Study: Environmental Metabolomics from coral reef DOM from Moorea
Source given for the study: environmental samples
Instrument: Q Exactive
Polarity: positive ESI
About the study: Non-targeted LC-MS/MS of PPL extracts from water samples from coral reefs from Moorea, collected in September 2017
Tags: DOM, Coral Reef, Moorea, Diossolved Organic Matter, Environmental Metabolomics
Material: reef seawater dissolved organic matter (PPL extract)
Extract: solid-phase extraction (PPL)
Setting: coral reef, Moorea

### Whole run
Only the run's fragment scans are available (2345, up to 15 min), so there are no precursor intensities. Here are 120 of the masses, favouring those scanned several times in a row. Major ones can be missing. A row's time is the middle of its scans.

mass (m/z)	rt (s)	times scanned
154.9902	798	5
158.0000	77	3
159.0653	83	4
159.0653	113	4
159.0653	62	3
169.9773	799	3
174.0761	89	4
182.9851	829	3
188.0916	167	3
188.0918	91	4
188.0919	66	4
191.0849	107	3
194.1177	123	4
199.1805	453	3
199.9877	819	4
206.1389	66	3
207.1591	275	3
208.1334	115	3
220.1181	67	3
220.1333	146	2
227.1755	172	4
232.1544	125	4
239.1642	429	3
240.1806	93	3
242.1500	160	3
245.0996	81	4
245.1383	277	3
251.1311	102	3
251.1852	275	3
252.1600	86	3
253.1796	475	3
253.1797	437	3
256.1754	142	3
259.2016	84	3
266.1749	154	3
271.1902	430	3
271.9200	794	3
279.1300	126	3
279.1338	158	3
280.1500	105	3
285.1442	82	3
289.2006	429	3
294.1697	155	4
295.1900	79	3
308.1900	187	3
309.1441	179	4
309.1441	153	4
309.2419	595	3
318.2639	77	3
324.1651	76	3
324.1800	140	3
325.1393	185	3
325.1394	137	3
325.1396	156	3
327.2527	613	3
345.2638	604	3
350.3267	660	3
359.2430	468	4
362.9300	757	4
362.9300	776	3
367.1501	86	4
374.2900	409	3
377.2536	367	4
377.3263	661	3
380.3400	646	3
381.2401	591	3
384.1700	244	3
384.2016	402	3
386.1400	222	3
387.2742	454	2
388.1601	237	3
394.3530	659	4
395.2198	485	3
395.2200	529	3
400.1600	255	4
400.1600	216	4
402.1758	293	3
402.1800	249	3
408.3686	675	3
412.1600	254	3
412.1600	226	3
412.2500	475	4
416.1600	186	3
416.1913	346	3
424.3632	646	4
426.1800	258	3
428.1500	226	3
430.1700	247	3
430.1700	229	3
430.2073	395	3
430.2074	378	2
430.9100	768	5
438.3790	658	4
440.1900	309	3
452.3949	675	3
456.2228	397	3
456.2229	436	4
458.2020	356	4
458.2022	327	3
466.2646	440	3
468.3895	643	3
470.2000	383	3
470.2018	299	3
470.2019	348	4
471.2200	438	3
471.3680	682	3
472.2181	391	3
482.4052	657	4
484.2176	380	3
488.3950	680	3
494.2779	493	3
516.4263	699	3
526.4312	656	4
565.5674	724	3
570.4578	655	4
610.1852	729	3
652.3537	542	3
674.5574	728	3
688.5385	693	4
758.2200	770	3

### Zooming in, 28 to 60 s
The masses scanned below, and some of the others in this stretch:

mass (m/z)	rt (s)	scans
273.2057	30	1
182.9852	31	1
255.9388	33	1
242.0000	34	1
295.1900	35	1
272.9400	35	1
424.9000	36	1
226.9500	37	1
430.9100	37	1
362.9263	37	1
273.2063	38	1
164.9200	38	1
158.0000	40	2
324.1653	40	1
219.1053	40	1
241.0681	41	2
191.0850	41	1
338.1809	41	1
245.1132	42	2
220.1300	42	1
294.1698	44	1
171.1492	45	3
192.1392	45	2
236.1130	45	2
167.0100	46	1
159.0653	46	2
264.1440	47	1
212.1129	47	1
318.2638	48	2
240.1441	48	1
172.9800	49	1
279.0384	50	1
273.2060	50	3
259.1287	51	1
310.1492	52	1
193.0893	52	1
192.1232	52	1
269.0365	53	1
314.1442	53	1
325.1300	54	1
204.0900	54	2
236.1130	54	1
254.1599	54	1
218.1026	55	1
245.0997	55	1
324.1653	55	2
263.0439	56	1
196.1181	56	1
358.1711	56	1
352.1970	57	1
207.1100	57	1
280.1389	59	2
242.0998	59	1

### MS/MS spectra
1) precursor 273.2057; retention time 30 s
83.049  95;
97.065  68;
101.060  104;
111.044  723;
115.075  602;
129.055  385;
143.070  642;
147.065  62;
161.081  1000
Likely formula C15H28O4 ([M+H]+, ion C15H29O4+). Estimated probability 0.99. Likely class: Fatty Acyls.
Peaks: 83.049 C5H7O+ | 97.065 C6H9O+ | 101.060 C5H9O2+ | 111.044 C6H7O2+ | 115.075 C6H11O2+ | 129.055 C6H9O3+ | 143.070 C7H11O3+ | 147.065 C6H11O4+ | 161.081 C7H13O4+

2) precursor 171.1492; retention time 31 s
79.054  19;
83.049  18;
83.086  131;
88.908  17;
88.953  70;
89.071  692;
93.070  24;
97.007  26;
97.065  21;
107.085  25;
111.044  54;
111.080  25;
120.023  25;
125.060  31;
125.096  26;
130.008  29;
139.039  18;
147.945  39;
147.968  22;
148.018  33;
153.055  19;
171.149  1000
Likely formula C9H18N2O ([M+H]+, ion C9H19N2O+). Estimated probability 0.96.
Peaks: 83.086 C6H11+ loss of C3H8N2O | 89.071 C3H9N2O+ loss of C6H10 | 171.149 C9H19N2O+ (precursor)

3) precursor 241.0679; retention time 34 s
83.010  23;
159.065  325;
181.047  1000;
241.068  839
C9H14O6, seen as [M+Na]+; assigned to triacetin, CC(=O)OCC(COC(C)=O)OC(C)=O. Estimated probability 0.91. Likely class: Glycerolipids.
Peaks: 159.065 C7H11O4+ loss of C2H3NaO2 | 181.047 C7H10NaO4+ loss of C2H4O2 | 241.068 C9H14NaO6+ (precursor)
Structure candidates for C9H14O6 [M+Na]+, most likely first: triacetin, CC(=O)OCC(COC(C)=O)OC(C)=O: 0.91 | none of these: 0.09

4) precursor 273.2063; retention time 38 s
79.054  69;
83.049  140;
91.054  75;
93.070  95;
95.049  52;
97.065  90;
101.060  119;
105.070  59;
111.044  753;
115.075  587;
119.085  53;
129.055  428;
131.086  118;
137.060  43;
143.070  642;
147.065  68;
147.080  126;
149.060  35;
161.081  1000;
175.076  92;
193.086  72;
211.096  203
Likely formula C15H28O4 ([M+H]+, ion C15H29O4+). Estimated probability 0.96. Likely class: Fatty Acyls.
Peaks: 79.054 C6H7+ | 83.049 C5H7O+ | 91.054 C7H7+ | 93.070 C7H9+ | 95.049 C6H7O+ | 97.065 C6H9O+ | 101.060 C5H9O2+ | 105.070 C8H9+ | 111.044 C6H7O2+ | 115.075 C6H11O2+ | 119.085 C9H11+ | 129.055 C6H9O3+ | 131.086 C10H11+ | 137.060 C8H9O2+ | 143.070 C7H11O3+ | 147.065 C6H11O4+ | 147.080 C10H11O+ | 161.081 C7H13O4+

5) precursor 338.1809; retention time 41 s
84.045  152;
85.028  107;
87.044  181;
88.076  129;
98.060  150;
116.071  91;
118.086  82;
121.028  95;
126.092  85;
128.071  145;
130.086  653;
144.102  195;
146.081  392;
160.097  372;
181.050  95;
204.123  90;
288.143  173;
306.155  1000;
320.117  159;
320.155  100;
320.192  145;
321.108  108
Likely formula C14H27NO8 ([M+H]+, ion C14H28NO8+). Estimated probability 0.95. Likely class: Organooxygen compounds.
Peaks: 84.045 C4H6NO+ | 85.028 C4H5O2+ | 87.044 C4H7O2+ | 88.076 C4H10NO+ | 98.060 C5H8NO+ | 116.071 C5H10NO2+ | 118.086 C5H12NO2+ | 121.028 C7H5O2+ | 126.092 C7H12NO+ | 128.071 C6H10NO2+ | 130.086 C6H12NO2+ | 144.102 C7H14NO2+ | 146.081 C6H12NO3+ | 160.097 C7H14NO3+ | 181.050 C9H9O4+ | 204.123 C9H18NO4+ | 288.143 C13H22NO6+ | 306.155 C13H24NO7+ loss of CH4O

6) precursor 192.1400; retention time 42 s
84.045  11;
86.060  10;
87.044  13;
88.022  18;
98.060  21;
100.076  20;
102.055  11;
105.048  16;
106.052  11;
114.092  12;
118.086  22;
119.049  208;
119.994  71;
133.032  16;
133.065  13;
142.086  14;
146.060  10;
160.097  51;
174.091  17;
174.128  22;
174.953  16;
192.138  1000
Tentatively DEET, CCN(CC)C(=O)c1cccc(C)c1 or a related isomer (C12H17NO, [M+H]+). Estimated probability 0.66. Likely class: Benzene and substituted derivatives.
Peaks: 84.045 C4H6NO+ | 86.060 C4H8NO+ | 98.060 C5H8NO+ loss of C7H10 | 100.076 C5H10NO+ loss of C7H8 | 114.092 C6H12NO+ loss of C6H6 | 119.049 C8H7O+ loss of C4H11N | 133.065 C9H9O+ loss of C3H9N | 174.128 C12H16N+ loss of H2O | 192.138 C12H18NO+ (precursor)
Structure candidates for C12H17NO [M+H]+, most likely first: DEET, CCN(CC)C(=O)c1cccc(C)c1: 0.21 | none of these: 0.79

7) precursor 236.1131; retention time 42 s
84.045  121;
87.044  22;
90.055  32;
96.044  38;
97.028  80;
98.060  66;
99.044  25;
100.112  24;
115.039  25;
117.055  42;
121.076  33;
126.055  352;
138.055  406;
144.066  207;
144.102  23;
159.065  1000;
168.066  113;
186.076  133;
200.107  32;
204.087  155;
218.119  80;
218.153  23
Likely formula C9H17NO6 ([M+H]+, ion C9H18NO6+). Estimated probability 0.88.
Peaks: 84.045 C4H6NO+ | 97.028 C5H5O2+ | 98.060 C5H8NO+ | 117.055 C5H9O3+ | 126.055 C6H8NO2+ | 138.055 C7H8NO2+ | 144.066 C6H10NO3+ loss of C3H8O3 | 159.065 C7H11O4+ loss of C2H7NO2 | 168.066 C8H10NO3+ | 186.076 C8H12NO4+ | 204.087 C8H14NO5+ loss of CH4O

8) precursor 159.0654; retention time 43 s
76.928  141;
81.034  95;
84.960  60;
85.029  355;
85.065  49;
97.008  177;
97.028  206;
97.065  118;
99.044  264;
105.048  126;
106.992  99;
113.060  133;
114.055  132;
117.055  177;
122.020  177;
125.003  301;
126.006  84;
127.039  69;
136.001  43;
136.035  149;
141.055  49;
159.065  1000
Likely formula C7H10O4 ([M+H]+, ion C7H11O4+). Estimated probability 0.86.
Peaks: 81.034 C5H5O+ loss of C2H6O3 | 85.029 C4H5O2+ loss of C3H6O2 | 85.065 C5H9O+ loss of C2H2O3 | 97.028 C5H5O2+ loss of C2H6O2 | 97.065 C6H9O+ loss of CH2O3 | 99.044 C5H7O2+ loss of C2H4O2 | 113.060 C6H9O2+ loss of CH2O2 | 117.055 C5H9O3+ loss of C2H2O | 127.039 C6H7O3+ loss of CH4O | 141.055 C7H9O3+ loss of H2O | 159.065 C7H11O4+ (precursor)

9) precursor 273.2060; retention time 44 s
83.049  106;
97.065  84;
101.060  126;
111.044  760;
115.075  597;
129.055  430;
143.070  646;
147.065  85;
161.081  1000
Likely formula C15H28O4 ([M+H]+, ion C15H29O4+). Estimated probability 0.99. Likely class: Fatty Acyls.
Peaks: 83.049 C5H7O+ | 97.065 C6H9O+ | 101.060 C5H9O2+ | 111.044 C6H7O2+ | 115.075 C6H11O2+ | 129.055 C6H9O3+ | 143.070 C7H11O3+ | 147.065 C6H11O4+ | 161.081 C7H13O4+

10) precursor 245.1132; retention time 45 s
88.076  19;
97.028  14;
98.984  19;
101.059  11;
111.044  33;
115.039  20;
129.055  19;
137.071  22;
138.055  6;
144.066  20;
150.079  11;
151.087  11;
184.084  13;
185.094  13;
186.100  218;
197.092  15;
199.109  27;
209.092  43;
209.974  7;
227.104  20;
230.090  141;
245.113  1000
[M+H]+ of C10H16N2O5, probably Palythine, COC1=C(NCC(=O)O)CC(O)(CO)CC1=N. Estimated probability 0.76. Likely class: Carboxylic acids and derivatives.
Peaks: 88.076 C4H10NO+ | 97.028 C5H5O2+ | 101.059 C5H9O2+ | 111.044 C6H7O2+ | 115.039 C5H7O3+ | 129.055 C6H9O3+ | 137.071 C7H9N2O+ | 144.066 C6H10NO3+ | 151.087 C8H11N2O+ loss of C2H6O4 | 197.092 C9H13N2O3+ loss of CH4O2 | 199.109 C9H15N2O3+ loss of CH2O2 | 209.092 C10H13N2O3+ loss of 2 H2O | 230.090 C9H14N2O5+• | 245.113 C10H17N2O5+ (precursor)
Structure candidates for C10H16N2O5 [M+H]+, most likely first: Palythine, COC1=C(NCC(=O)O)CC(O)(CO)CC1=N: 0.76 | none of these: 0.24

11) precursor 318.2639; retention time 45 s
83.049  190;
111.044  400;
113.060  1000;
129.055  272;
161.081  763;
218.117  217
Formula only (level 4): ion C17H36NO4+; adduct uncertain.
Peaks: 83.049 C5H7O+ | 111.044 C6H7O2+ | 113.060 C6H9O2+ | 129.055 C6H9O3+ | 161.081 C7H13O4+

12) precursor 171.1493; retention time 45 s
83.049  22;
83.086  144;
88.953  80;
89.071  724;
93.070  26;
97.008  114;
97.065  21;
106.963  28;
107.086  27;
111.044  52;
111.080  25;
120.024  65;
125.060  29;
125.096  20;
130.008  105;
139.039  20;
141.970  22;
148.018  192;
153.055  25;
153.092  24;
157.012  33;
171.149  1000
Likely formula C9H18N2O ([M+H]+, ion C9H19N2O+). Estimated probability 0.95.
Peaks: 83.086 C6H11+ loss of C3H8N2O | 89.071 C3H9N2O+ loss of C6H10 | 171.149 C9H19N2O+ (precursor)

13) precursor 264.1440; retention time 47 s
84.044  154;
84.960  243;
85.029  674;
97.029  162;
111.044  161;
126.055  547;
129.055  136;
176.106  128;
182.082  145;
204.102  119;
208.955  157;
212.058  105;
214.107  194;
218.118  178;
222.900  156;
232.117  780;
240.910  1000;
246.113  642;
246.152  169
Likely formula C11H21NO6 ([M+H]+, ion C11H22NO6+). Estimated probability 0.91. Likely class: Organooxygen compounds. This scan alone may not settle the call.
Peaks: 84.044 C4H6NO+ | 85.029 C4H5O2+ | 97.029 C5H5O2+ | 111.044 C6H7O2+ | 126.055 C6H8NO2+ | 129.055 C6H9O3+ | 182.082 C9H12NO3+ | 214.107 C10H16NO4+ | 232.117 C10H18NO5+ loss of CH4O

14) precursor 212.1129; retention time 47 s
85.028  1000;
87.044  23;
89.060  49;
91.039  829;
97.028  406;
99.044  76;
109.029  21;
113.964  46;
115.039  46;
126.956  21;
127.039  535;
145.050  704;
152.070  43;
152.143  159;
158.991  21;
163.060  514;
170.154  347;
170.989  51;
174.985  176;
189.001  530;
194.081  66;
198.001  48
Likely formula C7H14O6 ([M+NH4]+, ion C7H18NO6+). Estimated probability 0.96. Likely class: Organooxygen compounds.
Peaks: 85.028 C4H5O2+ | 89.060 C4H9O2+ | 91.039 C3H7O3+ | 97.028 C5H5O2+ | 99.044 C5H7O2+ | 115.039 C5H7O3+ | 127.039 C6H7O3+ | 145.050 C6H9O4+ | 163.060 C6H11O5+
Structure candidates for C7H14O6 [M+NH4]+, most likely first: Methyl beta-galactoside, COC1OC(CO)C(O)C(O)C1O: 0.49 | 1-(5-hydroxy-4-methoxy-1,3-dioxan-2-yl)ethane-1,2-diol, COC1OC(C(O)CO)OCC1O: 0.11 | none of these: 0.40

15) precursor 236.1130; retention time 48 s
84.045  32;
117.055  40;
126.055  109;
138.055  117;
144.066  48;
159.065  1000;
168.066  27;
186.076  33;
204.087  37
[M+NH4]+ of C9H14O6, probably triacetin, CC(=O)OCC(COC(C)=O)OC(C)=O. Estimated probability 0.77.
Peaks: 159.065 C7H11O4+ loss of C2H7NO2
Structure candidates for C9H14O6 [M+NH4]+, most likely first: triacetin, CC(=O)OCC(COC(C)=O)OC(C)=O: 0.77 | 1,1-diacetyloxypropan-2-yl acetate, CC(=O)OC(C)C(OC(C)=O)OC(C)=O: 0.04 | none of these: 0.19

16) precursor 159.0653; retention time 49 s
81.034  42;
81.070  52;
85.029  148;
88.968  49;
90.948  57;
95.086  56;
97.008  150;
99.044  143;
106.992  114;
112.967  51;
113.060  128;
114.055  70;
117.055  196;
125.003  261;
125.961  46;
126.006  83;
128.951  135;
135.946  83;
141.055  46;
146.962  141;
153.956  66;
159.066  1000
Composition C7H11O4+; not identified further. May be an in-source fragment.

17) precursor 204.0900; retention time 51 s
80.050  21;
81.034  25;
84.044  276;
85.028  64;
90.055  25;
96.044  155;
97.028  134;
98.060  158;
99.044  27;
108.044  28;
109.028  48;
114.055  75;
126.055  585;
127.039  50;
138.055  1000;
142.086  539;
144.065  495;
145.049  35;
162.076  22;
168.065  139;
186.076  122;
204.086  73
Small ions: 138.055 C7H8NO2+, 98.060 C5H8NO+, 96.044 C5H6NO+, 84.044 C4H6NO+.

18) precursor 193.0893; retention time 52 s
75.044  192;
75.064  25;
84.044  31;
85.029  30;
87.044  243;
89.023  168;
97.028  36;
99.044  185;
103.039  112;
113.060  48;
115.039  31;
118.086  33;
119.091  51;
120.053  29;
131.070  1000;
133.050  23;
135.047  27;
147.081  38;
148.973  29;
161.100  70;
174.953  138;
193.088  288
Best ion formula, uncertain: C8H17O3S+. Estimated probability 0.90.
Peaks: 75.044 C3H7O2+ | 87.044 C4H7O2+ | 89.023 C3H5O3+ | 99.044 C5H7O2+ | 103.039 C4H7O3+ loss of C4H10S | 113.060 C6H9O2+ | 131.070 C6H11O3+ loss of C2H6S | 193.088 C8H17O3S+ (precursor)
Structure candidates for C8H17O3S [M]+, most likely first: COC(=O)C(O)CCC[S+](C)C (in silico): 0.12 | COC(=O)C(CC[S+](C)C)OC (in silico): 0.03 | none of these: 0.85

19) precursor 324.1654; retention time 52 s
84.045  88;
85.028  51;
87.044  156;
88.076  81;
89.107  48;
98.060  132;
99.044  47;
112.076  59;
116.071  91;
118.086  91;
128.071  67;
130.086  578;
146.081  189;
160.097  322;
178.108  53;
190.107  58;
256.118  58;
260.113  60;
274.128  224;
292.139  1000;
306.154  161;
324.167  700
Composition C13H26NO8+; not identified further. This scan alone may not settle the call. Estimated probability 0.97.
Peaks: 84.045 C4H6NO+ | 85.028 C4H5O2+ | 87.044 C4H7O2+ | 88.076 C4H10NO+ | 98.060 C5H8NO+ | 99.044 C5H7O2+ | 112.076 C6H10NO+ | 116.071 C5H10NO2+ | 118.086 C5H12NO2+ | 128.071 C6H10NO2+ | 130.086 C6H12NO2+ | 146.081 C6H12NO3+ | 160.097 C7H14NO3+ | 178.108 C7H16NO4+ | 190.107 C8H16NO4+ | 256.118 C12H18NO5+ | 260.113 C11H18NO6+ | 274.128 C12H20NO6+ | 292.139 C12H22NO7+ loss of CH4O | 306.154 C13H24NO7+ loss of H2O | 324.167 C13H26NO8+ (precursor)

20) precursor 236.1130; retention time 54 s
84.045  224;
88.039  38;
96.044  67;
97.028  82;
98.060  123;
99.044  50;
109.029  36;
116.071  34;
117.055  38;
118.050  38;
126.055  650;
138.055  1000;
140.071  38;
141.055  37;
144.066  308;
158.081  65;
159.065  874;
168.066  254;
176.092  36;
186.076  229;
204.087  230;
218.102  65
Likely Methyl 2-acetamido-2-deoxy-glucopyranoside, COC1OC(CO)C(O)C(O)C1NC(C)=O or a close isomer (C9H17NO6, [M+H]+). Estimated probability 0.76. Likely class: Organooxygen compounds.
Peaks: 84.045 C4H6NO+ | 96.044 C5H6NO+ | 97.028 C5H5O2+ | 98.060 C5H8NO+ | 99.044 C5H7O2+ | 126.055 C6H8NO2+ | 138.055 C7H8NO2+ | 144.066 C6H10NO3+ loss of C3H8O3 | 158.081 C7H12NO3+ loss of C2H6O3 | 159.065 C7H11O4+ loss of C2H7NO2 | 168.066 C8H10NO3+ | 186.076 C8H12NO4+ | 204.087 C8H14NO5+ loss of CH4O | 218.102 C9H16NO5+ loss of H2O

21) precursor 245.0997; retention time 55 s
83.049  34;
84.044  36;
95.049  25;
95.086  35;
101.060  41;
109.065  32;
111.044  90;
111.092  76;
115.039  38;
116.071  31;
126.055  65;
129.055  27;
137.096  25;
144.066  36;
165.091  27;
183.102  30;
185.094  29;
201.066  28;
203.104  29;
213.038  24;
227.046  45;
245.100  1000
Best ion formula, uncertain: C9H18NaO6+. This scan alone may not settle the call.

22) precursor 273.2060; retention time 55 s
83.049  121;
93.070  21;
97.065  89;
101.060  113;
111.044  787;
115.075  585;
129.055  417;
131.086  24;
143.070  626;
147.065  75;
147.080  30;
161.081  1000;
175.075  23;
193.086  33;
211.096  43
Likely formula C15H28O4 ([M+H]+, ion C15H29O4+). Estimated probability 0.99. Likely class: Fatty Acyls.
Peaks: 83.049 C5H7O+ | 97.065 C6H9O+ | 101.060 C5H9O2+ | 111.044 C6H7O2+ | 115.075 C6H11O2+ | 129.055 C6H9O3+ | 143.070 C7H11O3+ | 147.065 C6H11O4+ | 161.081 C7H13O4+

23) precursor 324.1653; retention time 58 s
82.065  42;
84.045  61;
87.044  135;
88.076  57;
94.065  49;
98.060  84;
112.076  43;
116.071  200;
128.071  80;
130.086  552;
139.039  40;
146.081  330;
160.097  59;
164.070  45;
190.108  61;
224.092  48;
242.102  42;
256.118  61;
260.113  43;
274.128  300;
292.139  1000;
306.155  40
Composition C13H26NO8+; not identified further. Estimated probability 1.00. Likely class: Organooxygen compounds.
Peaks: 82.065 C5H8N+ | 84.045 C4H6NO+ | 87.044 C4H7O2+ | 88.076 C4H10NO+ | 94.065 C6H8N+ | 98.060 C5H8NO+ | 112.076 C6H10NO+ | 116.071 C5H10NO2+ | 128.071 C6H10NO2+ | 130.086 C6H12NO2+ | 146.081 C6H12NO3+ | 160.097 C7H14NO3+ | 164.070 C9H10NO2+ | 190.108 C8H16NO4+ | 224.092 C11H14NO4+ | 242.102 C11H16NO5+ | 256.118 C12H18NO5+ | 260.113 C11H18NO6+ | 274.128 C12H20NO6+ | 292.139 C12H22NO7+ loss of CH4O

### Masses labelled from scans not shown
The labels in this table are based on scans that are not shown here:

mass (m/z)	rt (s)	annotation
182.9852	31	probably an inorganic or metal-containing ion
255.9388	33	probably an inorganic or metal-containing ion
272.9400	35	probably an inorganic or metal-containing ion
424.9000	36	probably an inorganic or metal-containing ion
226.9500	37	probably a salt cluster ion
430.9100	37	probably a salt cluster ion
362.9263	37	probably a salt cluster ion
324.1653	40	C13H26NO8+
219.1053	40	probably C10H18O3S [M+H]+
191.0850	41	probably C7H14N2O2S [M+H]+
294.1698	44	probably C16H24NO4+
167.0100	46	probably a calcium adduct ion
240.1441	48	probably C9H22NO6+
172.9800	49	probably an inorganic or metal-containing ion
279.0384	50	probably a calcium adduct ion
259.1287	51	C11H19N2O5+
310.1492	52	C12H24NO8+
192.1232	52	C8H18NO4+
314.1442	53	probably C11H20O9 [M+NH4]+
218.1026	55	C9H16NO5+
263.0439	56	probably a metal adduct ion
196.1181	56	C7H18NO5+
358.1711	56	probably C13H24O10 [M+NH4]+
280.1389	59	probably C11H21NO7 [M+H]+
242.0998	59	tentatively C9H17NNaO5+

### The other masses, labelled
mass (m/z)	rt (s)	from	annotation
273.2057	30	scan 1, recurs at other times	probably C15H28O4 [M+H]+ (perhaps background, or a peak's tail)
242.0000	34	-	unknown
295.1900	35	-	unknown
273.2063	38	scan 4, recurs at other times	probably C15H28O4 [M+H]+ (perhaps background, or a peak's tail)
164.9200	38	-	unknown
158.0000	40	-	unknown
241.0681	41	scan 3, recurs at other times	triacetin, C9H14O6 [M+Na]+ (perhaps background, or a peak's tail)
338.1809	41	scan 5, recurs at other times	probably C14H27NO8 [M+H]+ (perhaps background, or a peak's tail)
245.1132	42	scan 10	likely Palythine, C10H16N2O5 [M+H]+
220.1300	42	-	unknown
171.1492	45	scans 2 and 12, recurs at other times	probably C9H18N2O [M+H]+ (perhaps background, or a peak's tail)
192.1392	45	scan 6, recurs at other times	tentatively DEET or an isomer, C12H17NO [M+H]+ (perhaps background, or a peak's tail)
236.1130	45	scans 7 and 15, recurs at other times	likely triacetin, C9H14O6 [M+NH4]+ (perhaps background, or a peak's tail)
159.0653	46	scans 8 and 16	probably C7H10O4 [M+H]+
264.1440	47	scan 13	probably C11H21NO6 [M+H]+
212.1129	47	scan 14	probably C7H14O6 [M+NH4]+
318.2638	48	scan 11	C17H36NO4+
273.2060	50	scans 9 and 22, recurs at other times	probably C15H28O4 [M+H]+ (perhaps background, or a peak's tail)
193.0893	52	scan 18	tentatively C8H17O3S+
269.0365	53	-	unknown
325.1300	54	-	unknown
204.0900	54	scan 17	unknown
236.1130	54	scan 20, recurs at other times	likely Methyl 2-acetamido-2-deoxy-glucopyranoside or an isomer, C9H17NO6 [M+H]+ (perhaps background, or a peak's tail)
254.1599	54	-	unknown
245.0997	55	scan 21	tentatively C9H18NaO6+
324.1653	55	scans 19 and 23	probably C13H26NO8+
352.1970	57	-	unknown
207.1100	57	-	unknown